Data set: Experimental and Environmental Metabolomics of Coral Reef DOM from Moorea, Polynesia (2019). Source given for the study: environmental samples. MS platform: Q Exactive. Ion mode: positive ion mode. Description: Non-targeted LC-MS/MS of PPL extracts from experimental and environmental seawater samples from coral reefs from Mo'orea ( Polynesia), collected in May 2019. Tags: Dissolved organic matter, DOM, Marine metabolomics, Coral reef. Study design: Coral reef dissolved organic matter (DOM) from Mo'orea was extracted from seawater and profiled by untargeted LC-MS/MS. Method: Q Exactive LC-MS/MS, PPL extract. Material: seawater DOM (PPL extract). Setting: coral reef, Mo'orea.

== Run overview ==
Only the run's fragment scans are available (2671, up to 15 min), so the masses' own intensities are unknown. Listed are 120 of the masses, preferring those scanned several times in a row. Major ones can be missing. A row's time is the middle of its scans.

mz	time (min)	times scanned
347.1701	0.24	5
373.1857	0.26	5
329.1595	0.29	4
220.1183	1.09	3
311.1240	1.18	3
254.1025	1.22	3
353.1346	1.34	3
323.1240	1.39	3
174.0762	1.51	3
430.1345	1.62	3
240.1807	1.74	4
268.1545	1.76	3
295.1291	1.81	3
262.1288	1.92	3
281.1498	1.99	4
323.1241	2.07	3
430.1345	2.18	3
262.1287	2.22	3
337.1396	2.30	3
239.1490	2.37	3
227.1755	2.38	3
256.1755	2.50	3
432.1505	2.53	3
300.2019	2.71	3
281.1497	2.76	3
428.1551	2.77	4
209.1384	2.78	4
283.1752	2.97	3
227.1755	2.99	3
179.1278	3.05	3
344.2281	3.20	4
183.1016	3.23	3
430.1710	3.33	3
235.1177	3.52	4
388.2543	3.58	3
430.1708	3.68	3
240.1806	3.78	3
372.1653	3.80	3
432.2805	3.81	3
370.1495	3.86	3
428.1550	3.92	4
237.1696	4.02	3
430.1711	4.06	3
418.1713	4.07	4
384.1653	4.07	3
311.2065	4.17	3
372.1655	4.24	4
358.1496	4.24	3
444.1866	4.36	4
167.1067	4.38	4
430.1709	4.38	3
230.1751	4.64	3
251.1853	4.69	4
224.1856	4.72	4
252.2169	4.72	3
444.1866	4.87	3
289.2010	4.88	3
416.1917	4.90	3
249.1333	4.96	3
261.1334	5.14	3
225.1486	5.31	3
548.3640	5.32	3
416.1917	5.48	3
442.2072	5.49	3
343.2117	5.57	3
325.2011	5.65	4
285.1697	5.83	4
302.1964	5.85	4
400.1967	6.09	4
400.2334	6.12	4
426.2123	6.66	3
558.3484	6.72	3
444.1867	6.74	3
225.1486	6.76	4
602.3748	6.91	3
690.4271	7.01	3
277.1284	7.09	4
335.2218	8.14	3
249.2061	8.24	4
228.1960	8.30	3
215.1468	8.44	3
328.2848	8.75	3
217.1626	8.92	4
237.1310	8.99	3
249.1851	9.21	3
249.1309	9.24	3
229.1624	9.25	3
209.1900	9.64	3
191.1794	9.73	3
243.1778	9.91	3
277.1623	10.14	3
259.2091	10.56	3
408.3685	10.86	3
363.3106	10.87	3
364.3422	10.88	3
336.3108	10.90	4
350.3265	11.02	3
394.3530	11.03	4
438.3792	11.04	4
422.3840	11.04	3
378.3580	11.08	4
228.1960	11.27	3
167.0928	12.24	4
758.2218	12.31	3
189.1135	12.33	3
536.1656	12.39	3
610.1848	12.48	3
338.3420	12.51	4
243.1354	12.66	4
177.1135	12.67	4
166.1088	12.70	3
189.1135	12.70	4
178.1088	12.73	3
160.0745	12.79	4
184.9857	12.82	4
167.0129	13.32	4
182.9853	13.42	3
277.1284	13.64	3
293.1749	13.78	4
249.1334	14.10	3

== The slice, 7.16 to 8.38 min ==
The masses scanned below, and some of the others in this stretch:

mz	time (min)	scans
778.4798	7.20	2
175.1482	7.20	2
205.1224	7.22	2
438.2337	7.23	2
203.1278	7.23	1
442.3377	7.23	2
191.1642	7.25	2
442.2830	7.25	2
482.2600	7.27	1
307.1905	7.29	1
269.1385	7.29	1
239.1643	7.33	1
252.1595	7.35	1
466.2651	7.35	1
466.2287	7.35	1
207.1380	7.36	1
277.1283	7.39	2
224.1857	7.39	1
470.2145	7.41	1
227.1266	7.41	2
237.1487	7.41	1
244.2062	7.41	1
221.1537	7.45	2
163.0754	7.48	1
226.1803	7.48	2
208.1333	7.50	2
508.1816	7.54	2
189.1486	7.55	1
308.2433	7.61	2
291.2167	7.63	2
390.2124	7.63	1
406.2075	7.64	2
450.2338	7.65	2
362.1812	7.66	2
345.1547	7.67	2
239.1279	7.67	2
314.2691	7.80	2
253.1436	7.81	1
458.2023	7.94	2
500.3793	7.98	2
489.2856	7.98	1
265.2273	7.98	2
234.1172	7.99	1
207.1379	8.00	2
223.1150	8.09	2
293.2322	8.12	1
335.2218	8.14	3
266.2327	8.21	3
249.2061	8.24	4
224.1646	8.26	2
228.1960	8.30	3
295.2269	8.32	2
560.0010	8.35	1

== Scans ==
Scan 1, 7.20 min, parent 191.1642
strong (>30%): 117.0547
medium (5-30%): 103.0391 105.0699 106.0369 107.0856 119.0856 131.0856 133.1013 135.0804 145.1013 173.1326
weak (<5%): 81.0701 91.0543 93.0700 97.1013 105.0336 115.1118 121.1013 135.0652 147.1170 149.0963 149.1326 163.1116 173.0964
Ion formula probably C10H23O3+. A better scan would help confirm this. Some main peaks are unassigned, so the spectrum may be mixed.

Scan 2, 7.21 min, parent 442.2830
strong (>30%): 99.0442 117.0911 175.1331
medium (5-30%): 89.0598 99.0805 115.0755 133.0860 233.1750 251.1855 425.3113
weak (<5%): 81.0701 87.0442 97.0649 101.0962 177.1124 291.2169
Small ions: 133.0860 C6H13O3+, 117.0911 C6H13O2+, 115.0755 C6H11O2+, 99.0805 C6H11O+, 99.0442 C5H7O2+, 89.0598 C4H9O2+. No confident formula. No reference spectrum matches.

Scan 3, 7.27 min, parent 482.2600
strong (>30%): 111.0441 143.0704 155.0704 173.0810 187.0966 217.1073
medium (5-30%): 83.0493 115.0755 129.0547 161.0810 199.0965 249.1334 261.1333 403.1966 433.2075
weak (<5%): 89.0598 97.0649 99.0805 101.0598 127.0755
Likely formula C21H36O11 ([M+NH4]+, ion C21H40NO11+).
Assigned peaks: 83.0493 C5H7O+ | 97.0649 C6H9O+ | 111.0441 C6H7O2+ | 115.0755 C6H11O2+ | 129.0547 C6H9O3+ | 143.0704 C7H11O3+ | 155.0704 C8H11O3+ | 161.0810 C7H13O4+ | 173.0810 C8H13O4+ | 187.0966 C9H15O4+ | 199.0965 C10H15O4+ | 217.1073 C10H17O5+ | 249.1334 C11H21O6+ | 261.1333 C12H21O6+ | 403.1966 C19H31O9+ | 433.2075 C20H33O10+

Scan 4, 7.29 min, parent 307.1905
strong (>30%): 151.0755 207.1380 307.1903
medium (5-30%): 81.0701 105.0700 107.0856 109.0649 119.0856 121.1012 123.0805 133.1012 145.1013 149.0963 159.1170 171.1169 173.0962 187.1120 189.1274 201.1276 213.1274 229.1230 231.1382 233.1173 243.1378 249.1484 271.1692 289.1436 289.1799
The ion is C18H27O4+.
Assigned peaks: 81.0701 C6H9+ | 105.0700 C8H9+ | 107.0856 C8H11+ | 109.0649 C7H9O+ (loss of C11H18O3) | 119.0856 C9H11+ (loss of C9H16O4) | 121.1012 C9H13+ (loss of C9H14O4) | 123.0805 C8H11O+ (loss of C10H16O3) | 133.1012 C10H13+ (loss of C8H14O4) | 145.1013 C11H13+ (loss of C7H14O4) | 149.0963 C10H13O+ (loss of C8H14O3) | 151.0755 C9H11O2+ (loss of C9H16O2) | 159.1170 C12H15+ (loss of C6H12O4) | 171.1169 C13H15+ (loss of C5H12O4) | 173.0962 C12H13O+ (loss of C6H14O3) | 187.1120 C13H15O+ (loss of C5H12O3) | 189.1274 C13H17O+ (loss of C5H10O3) | 201.1276 C14H17O+ (loss of C4H10O3) | 207.1380 C13H19O2+ (loss of C5H8O2) | 213.1274 C15H17O+ | 229.1230 C15H17O2+ | 231.1382 C15H19O2+ (loss of C3H8O2) | 233.1173 C14H17O3+ (loss of C4H10O) | 243.1378 C16H19O2+ | 249.1484 C15H21O3+ (loss of C3H6O) | 271.1692 C18H23O2+ (loss of 2 H2O) | 289.1799 C18H25O3+ (loss of H2O) | 307.1903 C18H27O4+ precursor

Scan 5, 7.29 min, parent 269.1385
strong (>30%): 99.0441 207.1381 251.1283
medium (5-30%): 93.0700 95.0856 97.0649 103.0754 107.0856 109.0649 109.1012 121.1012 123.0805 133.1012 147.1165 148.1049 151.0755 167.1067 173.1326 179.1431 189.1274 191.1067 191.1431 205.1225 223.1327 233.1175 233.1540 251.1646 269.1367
The ion is C14H21O5+.
Assigned peaks: 93.0700 C7H9+ (loss of C7H12O5) | 95.0856 C7H11+ (loss of C7H10O5) | 97.0649 C6H9O+ (loss of C8H12O4) | 99.0441 C5H7O2+ (loss of C9H14O3) | 103.0754 C5H11O2+ (loss of C9H10O3) | 107.0856 C8H11+ (loss of C6H10O5) | 109.0649 C7H9O+ (loss of C7H12O4) | 109.1012 C8H13+ (loss of C6H8O5) | 121.1012 C9H13+ (loss of C5H8O5) | 123.0805 C8H11O+ (loss of C6H10O4) | 133.1012 C10H13+ (loss of C4H8O5) | 147.1165 C11H15+ (loss of C3H6O5) | 151.0755 C9H11O2+ (loss of C5H10O3) | 167.1067 C10H15O2+ (loss of C4H6O3) | 173.1326 C13H17+ (loss of CH4O5) | 179.1431 C12H19O+ (loss of C2H2O4) | 189.1274 C13H17O+ (loss of CH4O4) | 191.1067 C12H15O2+ (loss of C2H6O3) | 191.1431 C13H19O+ (loss of CH2O4) | 205.1225 C13H17O2+ (loss of CH2O2 + H2O) | 207.1381 C13H19O2+ (loss of CH2O3) | 223.1327 C13H19O3+ (loss of CH2O2) | 233.1175 C14H17O3+ (loss of 2 H2O) | 251.1283 C14H19O4+ (loss of H2O) | 269.1367 C14H21O5+ precursor

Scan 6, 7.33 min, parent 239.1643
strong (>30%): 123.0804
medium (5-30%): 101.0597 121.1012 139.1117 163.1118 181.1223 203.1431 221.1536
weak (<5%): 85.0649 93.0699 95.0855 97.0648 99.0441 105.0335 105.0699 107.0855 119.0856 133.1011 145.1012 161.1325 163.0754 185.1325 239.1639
The ion is C14H23O3+.
Assigned peaks: 101.0597 C5H9O2+ (loss of C9H14O) | 105.0335 C7H5O+ | 121.1012 C9H13+ (loss of C5H10O3) | 123.0804 C8H11O+ (loss of C6H12O2) | 139.1117 C9H15O+ (loss of C5H8O2) | 145.1012 C11H13+ | 163.1118 C11H15O+ (loss of C3H8O2) | 181.1223 C11H17O2+ (loss of C3H6O) | 185.1325 C14H17+ (loss of 3 H2O) | 203.1431 C14H19O+ (loss of 2 H2O) | 221.1536 C14H21O2+ (loss of H2O) | 239.1639 C14H23O3+ precursor

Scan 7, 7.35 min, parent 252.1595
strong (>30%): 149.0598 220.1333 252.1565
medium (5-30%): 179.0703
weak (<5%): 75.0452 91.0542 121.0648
Likely formula C14H21NO3 ([M+H]+, ion C14H22NO3+). Class: Benzene and substituted derivatives.
Chance of each structure for C14H21NO3 [M+H]+: CCN(CC)C(=O)c1cccc(C(OC)OC)c1 (in silico): 0.14 | N,N-diethyl-4-methoxy-3-(methoxymethyl)benzamide, CCN(CC)C(=O)c1ccc(OC)c(COC)c1: 0.04 | other: 0.82
Assigned peaks: 149.0598 C9H9O2+ (loss of C5H13NO) | 179.0703 C10H11O3+ (loss of C4H11N) | 220.1333 C13H18NO2+ (loss of CH4O)

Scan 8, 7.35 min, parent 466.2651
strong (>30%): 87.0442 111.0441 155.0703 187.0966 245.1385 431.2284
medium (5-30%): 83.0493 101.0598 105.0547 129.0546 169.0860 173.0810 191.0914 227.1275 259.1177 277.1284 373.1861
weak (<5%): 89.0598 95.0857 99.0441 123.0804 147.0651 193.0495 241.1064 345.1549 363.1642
Likely formula C21H36O10 ([M+NH4]+, ion C21H40NO10+).
Assigned peaks: 83.0493 C5H7O+ | 87.0442 C4H7O2+ | 101.0598 C5H9O2+ | 105.0547 C4H9O3+ | 111.0441 C6H7O2+ | 129.0546 C6H9O3+ | 147.0651 C6H11O4+ | 155.0703 C8H11O3+ | 169.0860 C9H13O3+ | 173.0810 C8H13O4+ | 187.0966 C9H15O4+ | 191.0914 C8H15O5+ | 227.1275 C12H19O4+ | 241.1064 C12H17O5+ | 245.1385 C12H21O5+ | 259.1177 C12H19O6+ | 277.1284 C12H21O7+ (loss of C9H19NO3) | 373.1861 C18H29O8+ | 431.2284 C21H35O9+ (loss of H2O + NH3)

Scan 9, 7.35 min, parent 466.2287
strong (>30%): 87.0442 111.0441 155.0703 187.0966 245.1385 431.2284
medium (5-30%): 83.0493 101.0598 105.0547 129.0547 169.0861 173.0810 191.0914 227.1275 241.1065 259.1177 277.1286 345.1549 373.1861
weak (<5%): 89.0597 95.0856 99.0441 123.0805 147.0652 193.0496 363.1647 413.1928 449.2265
Likely formula C20H32O11 ([M+NH4]+, ion C20H36NO11+).
Chance of each structure for C20H32O11 [M+NH4]+: CC(O)CC(=O)OC(C)CC(=O)OC(C)CC(=O)OC(C)CC(=O)OC(C)CC(=O)O: 0.34 | other: 0.66
Assigned peaks: 83.0493 C5H7O+ | 87.0442 C4H7O2+ | 101.0598 C5H9O2+ | 105.0547 C4H9O3+ | 111.0441 C6H7O2+ | 129.0547 C6H9O3+ | 147.0652 C6H11O4+ | 155.0703 C8H11O3+ | 169.0861 C9H13O3+ | 173.0810 C8H13O4+ | 187.0966 C9H15O4+ | 191.0914 C8H15O5+ | 227.1275 C12H19O4+ | 241.1065 C12H17O5+ | 245.1385 C12H21O5+ | 259.1177 C12H19O6+ | 277.1286 C12H21O7+ (loss of C8H15NO4) | 345.1549 C16H25O8+ (loss of C4H11NO3) | 373.1861 C18H29O8+ (loss of C2H7NO3)

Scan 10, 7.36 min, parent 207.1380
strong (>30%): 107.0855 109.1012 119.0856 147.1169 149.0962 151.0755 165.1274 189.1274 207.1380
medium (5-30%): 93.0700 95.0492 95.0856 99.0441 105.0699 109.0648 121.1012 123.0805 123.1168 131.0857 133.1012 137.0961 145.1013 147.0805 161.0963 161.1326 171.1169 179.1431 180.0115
Likely formula C13H18O2 ([M+H]+, ion C13H19O2+).
Chance of each structure for C13H18O2 [M+H]+: 4-Oxo-b-ionone, CC(=O)C=CC1=C(C)C(=O)CCC1(C)C: 0.07 | CC1=CCC2(O1)C(C)=CC(=O)CC2(C)C: 0.06 | 3,5,5-trimethyl-4-[(E)-3-oxobut-1-enyl]cyclohex-3-en-1-one, CC(=O)C=CC1=C(C)CC(=O)CC1(C)C: 0.05 | other: 0.82
Assigned peaks: 93.0700 C7H9+ (loss of C6H10O2) | 95.0492 C6H7O+ (loss of C7H12O) | 95.0856 C7H11+ (loss of C6H8O2) | 99.0441 C5H7O2+ (loss of C8H12) | 105.0699 C8H9+ (loss of C5H10O2) | 107.0855 C8H11+ (loss of C5H8O2) | 109.0648 C7H9O+ (loss of C6H10O) | 109.1012 C8H13+ (loss of C5H6O2) | 119.0856 C9H11+ (loss of C4H8O2) | 121.1012 C9H13+ (loss of C4H6O2) | 123.0805 C8H11O+ (loss of C5H8O) | 123.1168 C9H15+ (loss of C4H4O2) | 131.0857 C10H11+ (loss of C3H8O2) | 133.1012 C10H13+ (loss of C3H6O2) | 137.0961 C9H13O+ (loss of C4H6O) | 145.1013 C11H13+ (loss of C2H6O2) | 147.0805 C10H11O+ (loss of C3H8O) | 147.1169 C11H15+ (loss of C2H4O2) | 149.0962 C10H13O+ (loss of C3H6O) | 151.0755 C9H11O2+ (loss of C4H8) | 161.0963 C11H13O+ (loss of C2H6O) | 161.1326 C12H17+ (loss of CH2O2) | 165.1274 C11H17O+ (loss of C2H2O) | 171.1169 C13H15+ (loss of 2 H2O) | 179.1431 C12H19O+ (loss of CO) | 189.1274 C13H17O+ (loss of H2O) | 207.1380 C13H19O2+ precursor

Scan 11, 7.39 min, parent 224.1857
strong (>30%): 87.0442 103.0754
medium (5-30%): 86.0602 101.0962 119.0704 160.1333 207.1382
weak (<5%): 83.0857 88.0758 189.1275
Likely formula C10H22O4 ([M+NH4]+, ion C10H26NO4+).
Chance of each structure for C10H22O4 [M+NH4]+: 1-[2-(2,2-dimethoxyethoxy)ethoxy]butane, CCCCOCCOCC(OC)OC: 0.19 | other: 0.81
Assigned peaks: 87.0442 C4H7O2+ | 101.0962 C6H13O+ | 103.0754 C5H11O2+ | 119.0704 C5H11O3+ | 160.1333 C8H18NO2+

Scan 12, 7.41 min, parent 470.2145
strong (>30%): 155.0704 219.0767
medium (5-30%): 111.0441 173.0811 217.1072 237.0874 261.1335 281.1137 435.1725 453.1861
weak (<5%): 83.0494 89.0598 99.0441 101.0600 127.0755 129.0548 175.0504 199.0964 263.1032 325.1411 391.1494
Formula candidates: C21H32N3O9+, score 0.56. If C21H32N3O9+: peaks explained: 453.1861 C21H29N2O9+, 281.1137 C13H17N2O5+, 261.1335 C12H21O6+, 237.0874 C11H13N2O4+, 219.0767 C11H11N2O3+, 217.1072 C10H17O5+, 175.0504 C9H7N2O2+, 173.0811 C8H13O4+, 155.0704 C8H11O3+, 111.0441 C6H7O2+, 89.0598 C4H9O2+, 83.0494 C5H7O+. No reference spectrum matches.

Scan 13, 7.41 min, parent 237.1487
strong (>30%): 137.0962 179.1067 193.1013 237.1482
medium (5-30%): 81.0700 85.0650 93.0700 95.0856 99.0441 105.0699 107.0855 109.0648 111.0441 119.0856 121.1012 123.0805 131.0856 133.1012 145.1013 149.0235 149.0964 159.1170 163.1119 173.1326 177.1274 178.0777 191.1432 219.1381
Likely formula C14H20O3 ([M+H]+, ion C14H21O3+).
Chance of each structure for C14H20O3 [M+H]+: CC(=O)C=C(C)C12OOC(C=C1C)CC2(C)C: 0.39 | CC(=O)C=C(C)C12OC1(C)C1OC1CC2(C)C: 0.07 | CC(=O)C=CC12OC1(C)C1(CCC2(C)C)CO1: 0.05 | other: 0.49
Assigned peaks: 81.0700 C6H9+ (loss of C8H12O3) | 85.0650 C5H9O+ (loss of C9H12O2) | 93.0700 C7H9+ (loss of C7H12O3) | 95.0856 C7H11+ (loss of C7H10O3) | 99.0441 C5H7O2+ (loss of C9H14O) | 105.0699 C8H9+ (loss of C6H12O3) | 107.0855 C8H11+ (loss of C6H10O3) | 109.0648 C7H9O+ (loss of C7H12O2) | 111.0441 C6H7O2+ (loss of C8H14O) | 119.0856 C9H11+ (loss of C5H10O3) | 121.1012 C9H13+ (loss of C5H8O3) | 123.0805 C8H11O+ (loss of C6H10O2) | 131.0856 C10H11+ (loss of C4H10O3) | 133.1012 C10H13+ (loss of C4H8O3) | 137.0962 C9H13O+ (loss of C5H8O2) | 145.1013 C11H13+ (loss of C3H8O3) | 149.0964 C10H13O+ (loss of C4H8O2) | 159.1170 C12H15+ (loss of C2H6O3) | 163.1119 C11H15O+ (loss of C3H6O2) | 173.1326 C13H17+ (loss of CH2O2 + H2O) | 177.1274 C12H17O+ (loss of C2H4O2) | 179.1067 C11H15O2+ (loss of C3H6O) | 191.1432 C13H19O+ (loss of CH2O2) | 219.1381 C14H19O2+ (loss of H2O) | 237.1482 C14H21O3+ precursor

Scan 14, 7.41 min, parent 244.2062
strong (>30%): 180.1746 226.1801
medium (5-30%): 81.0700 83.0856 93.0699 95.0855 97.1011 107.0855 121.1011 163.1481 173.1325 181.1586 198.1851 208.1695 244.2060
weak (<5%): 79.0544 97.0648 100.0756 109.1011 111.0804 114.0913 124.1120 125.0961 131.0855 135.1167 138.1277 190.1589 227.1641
Ion formula probably C17H26N+. A better scan would help confirm this. Some main peaks are unassigned, so the spectrum may be mixed.

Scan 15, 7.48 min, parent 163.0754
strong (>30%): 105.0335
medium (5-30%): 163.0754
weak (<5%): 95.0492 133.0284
The ion is C10H11O2+. A better scan would help confirm this.
Assigned peaks: 105.0335 C7H5O+ (loss of C3H6O) | 163.0754 C10H11O2+ precursor

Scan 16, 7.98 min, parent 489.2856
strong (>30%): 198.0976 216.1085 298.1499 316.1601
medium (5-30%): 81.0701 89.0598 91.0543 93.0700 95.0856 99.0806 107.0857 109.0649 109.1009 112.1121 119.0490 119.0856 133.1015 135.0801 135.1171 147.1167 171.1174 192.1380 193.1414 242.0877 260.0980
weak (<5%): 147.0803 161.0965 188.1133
Small ions: 171.1174 C13H15+, 147.1167 C11H15+, 135.1171 C10H15+, 135.0801 C9H11O+, 133.1015 C10H13+, 119.0856 C9H11+, 112.1121 C7H14N+, 109.1009 C8H13+, 109.0649 C7H9O+, 107.0857 C8H11+, 99.0806 C6H11O+, 95.0856 C7H11+, 93.0700 C7H9+, 91.0543 C7H7+, 89.0598 C4H9O2+, 81.0701 C6H9+. No confident formula. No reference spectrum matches.

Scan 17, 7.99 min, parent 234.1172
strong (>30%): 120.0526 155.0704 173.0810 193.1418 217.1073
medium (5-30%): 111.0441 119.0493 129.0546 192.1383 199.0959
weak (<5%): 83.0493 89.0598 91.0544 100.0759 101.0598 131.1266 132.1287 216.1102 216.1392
Small ions: 129.0546 C6H9O3+. No confident formula. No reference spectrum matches.

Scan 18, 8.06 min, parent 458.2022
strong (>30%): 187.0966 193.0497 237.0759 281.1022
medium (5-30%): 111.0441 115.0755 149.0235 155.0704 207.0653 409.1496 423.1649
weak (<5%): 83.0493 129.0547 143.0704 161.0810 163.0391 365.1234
Likely formula C21H28O10 ([M+NH4]+, ion C21H32NO10+).
Assigned peaks: 83.0493 C5H7O+ | 111.0441 C6H7O2+ | 115.0755 C6H11O2+ | 129.0547 C6H9O3+ | 143.0704 C7H11O3+ | 149.0235 C8H5O3+ | 155.0704 C8H11O3+ | 187.0966 C9H15O4+ | 193.0497 C10H9O4+ | 207.0653 C11H11O4+ | 237.0759 C12H13O5+ | 281.1022 C14H17O6+ (loss of C7H15NO4) | 409.1496 C20H25O9+ | 423.1649 C21H27O9+ (loss of H2O + NH3)

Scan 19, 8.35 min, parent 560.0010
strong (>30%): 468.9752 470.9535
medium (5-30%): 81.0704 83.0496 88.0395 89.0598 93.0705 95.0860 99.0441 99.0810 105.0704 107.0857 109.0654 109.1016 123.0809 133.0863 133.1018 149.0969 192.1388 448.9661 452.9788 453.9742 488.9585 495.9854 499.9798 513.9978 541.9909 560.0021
Neutral losses: H2O to 541.9909, C2H4O2 to 499.9798, CH2O2 + H2O to 495.9854. Small ions: 133.1018 C10H13+, 133.0863 C6H13O3+, 123.0809 C8H11O+, 109.1016 C8H13+, 109.0654 C7H9O+, 107.0857 C8H11+, 105.0704 C8H9+, 99.0810 C6H11O+, 99.0441 C5H7O2+, 95.0860 C7H11+, 93.0705 C7H9+, 89.0598 C4H9O2+, 88.0395 C3H6NO2+, 83.0496 C5H7O+, 81.0704 C6H9+. No confident formula. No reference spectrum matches.

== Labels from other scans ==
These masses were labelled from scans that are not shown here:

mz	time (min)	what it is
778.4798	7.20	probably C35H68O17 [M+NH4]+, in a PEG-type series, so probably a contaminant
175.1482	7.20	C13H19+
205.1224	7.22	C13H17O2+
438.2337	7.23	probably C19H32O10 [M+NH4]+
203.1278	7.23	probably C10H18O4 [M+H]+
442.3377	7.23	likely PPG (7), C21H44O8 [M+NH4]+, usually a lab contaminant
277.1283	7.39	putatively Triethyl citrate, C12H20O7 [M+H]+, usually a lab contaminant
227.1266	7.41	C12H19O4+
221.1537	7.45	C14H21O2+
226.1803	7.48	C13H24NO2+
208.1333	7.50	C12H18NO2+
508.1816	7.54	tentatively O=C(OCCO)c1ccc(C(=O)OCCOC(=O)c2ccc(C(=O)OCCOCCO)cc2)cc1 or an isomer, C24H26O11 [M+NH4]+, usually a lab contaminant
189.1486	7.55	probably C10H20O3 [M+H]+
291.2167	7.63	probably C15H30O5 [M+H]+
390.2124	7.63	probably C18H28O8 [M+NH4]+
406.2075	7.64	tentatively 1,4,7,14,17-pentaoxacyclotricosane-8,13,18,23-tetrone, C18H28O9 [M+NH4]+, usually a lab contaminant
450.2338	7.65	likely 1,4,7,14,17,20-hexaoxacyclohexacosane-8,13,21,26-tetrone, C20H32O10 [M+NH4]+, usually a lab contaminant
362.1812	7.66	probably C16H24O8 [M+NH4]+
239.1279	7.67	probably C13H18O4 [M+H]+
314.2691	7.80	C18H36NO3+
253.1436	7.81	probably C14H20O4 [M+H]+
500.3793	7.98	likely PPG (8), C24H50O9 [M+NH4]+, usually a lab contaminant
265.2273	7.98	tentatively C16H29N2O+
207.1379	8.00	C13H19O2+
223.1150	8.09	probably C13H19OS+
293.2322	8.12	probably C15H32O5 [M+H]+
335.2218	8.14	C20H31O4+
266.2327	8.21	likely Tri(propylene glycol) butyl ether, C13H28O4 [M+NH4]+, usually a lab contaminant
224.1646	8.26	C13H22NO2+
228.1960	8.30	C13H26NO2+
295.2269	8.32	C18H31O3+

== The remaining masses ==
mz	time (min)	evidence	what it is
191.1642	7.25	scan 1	tentatively C10H23O3+ (the spectrum may be mixed)
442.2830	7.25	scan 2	unknown
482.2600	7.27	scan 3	probably C21H36O11 [M+NH4]+
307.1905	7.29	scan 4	C18H27O4+
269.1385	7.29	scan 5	C14H21O5+
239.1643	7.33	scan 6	C14H23O3+
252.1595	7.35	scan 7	probably C14H21NO3 [M+H]+
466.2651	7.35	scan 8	probably C21H36O10 [M+NH4]+
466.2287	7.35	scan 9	probably C20H32O11 [M+NH4]+
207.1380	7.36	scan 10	probably C13H18O2 [M+H]+
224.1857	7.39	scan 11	probably C10H22O4 [M+NH4]+
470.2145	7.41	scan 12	unknown
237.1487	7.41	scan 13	probably C14H20O3 [M+H]+
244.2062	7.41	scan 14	tentatively C17H26N+ (the spectrum may be mixed)
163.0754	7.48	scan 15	probably C10H11O2+
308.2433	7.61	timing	probably [M+NH4]+ of the molecule that gives 291.2167 (C15H30O5)
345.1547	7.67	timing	probably [M+H]+ of the molecule that gives 362.1812 (C16H24O8)
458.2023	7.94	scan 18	probably C21H28O10 [M+NH4]+
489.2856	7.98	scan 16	unknown
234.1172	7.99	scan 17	unknown
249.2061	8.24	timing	probably [M+H]+ of the molecule that gives 266.2327 (likely Tri(propylene glycol) butyl ether), usually a lab contaminant
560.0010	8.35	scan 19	unknown

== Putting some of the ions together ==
- At 7.63 min, 2 masses probably come from one molecule, C15H30O5: 291.2167 [M+H]+ and 308.2433 [M+NH4]+.
- At 7.66 min, 2 masses probably come from one molecule, C16H24O8: 362.1812 [M+NH4]+ and 345.1547 [M+H]+.
- At 8.21 min, 2 masses probably come from one molecule, likely Tri(propylene glycol) butyl ether (C13H28O4), usually a lab contaminant: 266.2327 [M+NH4]+ and 249.2061 [M+H]+.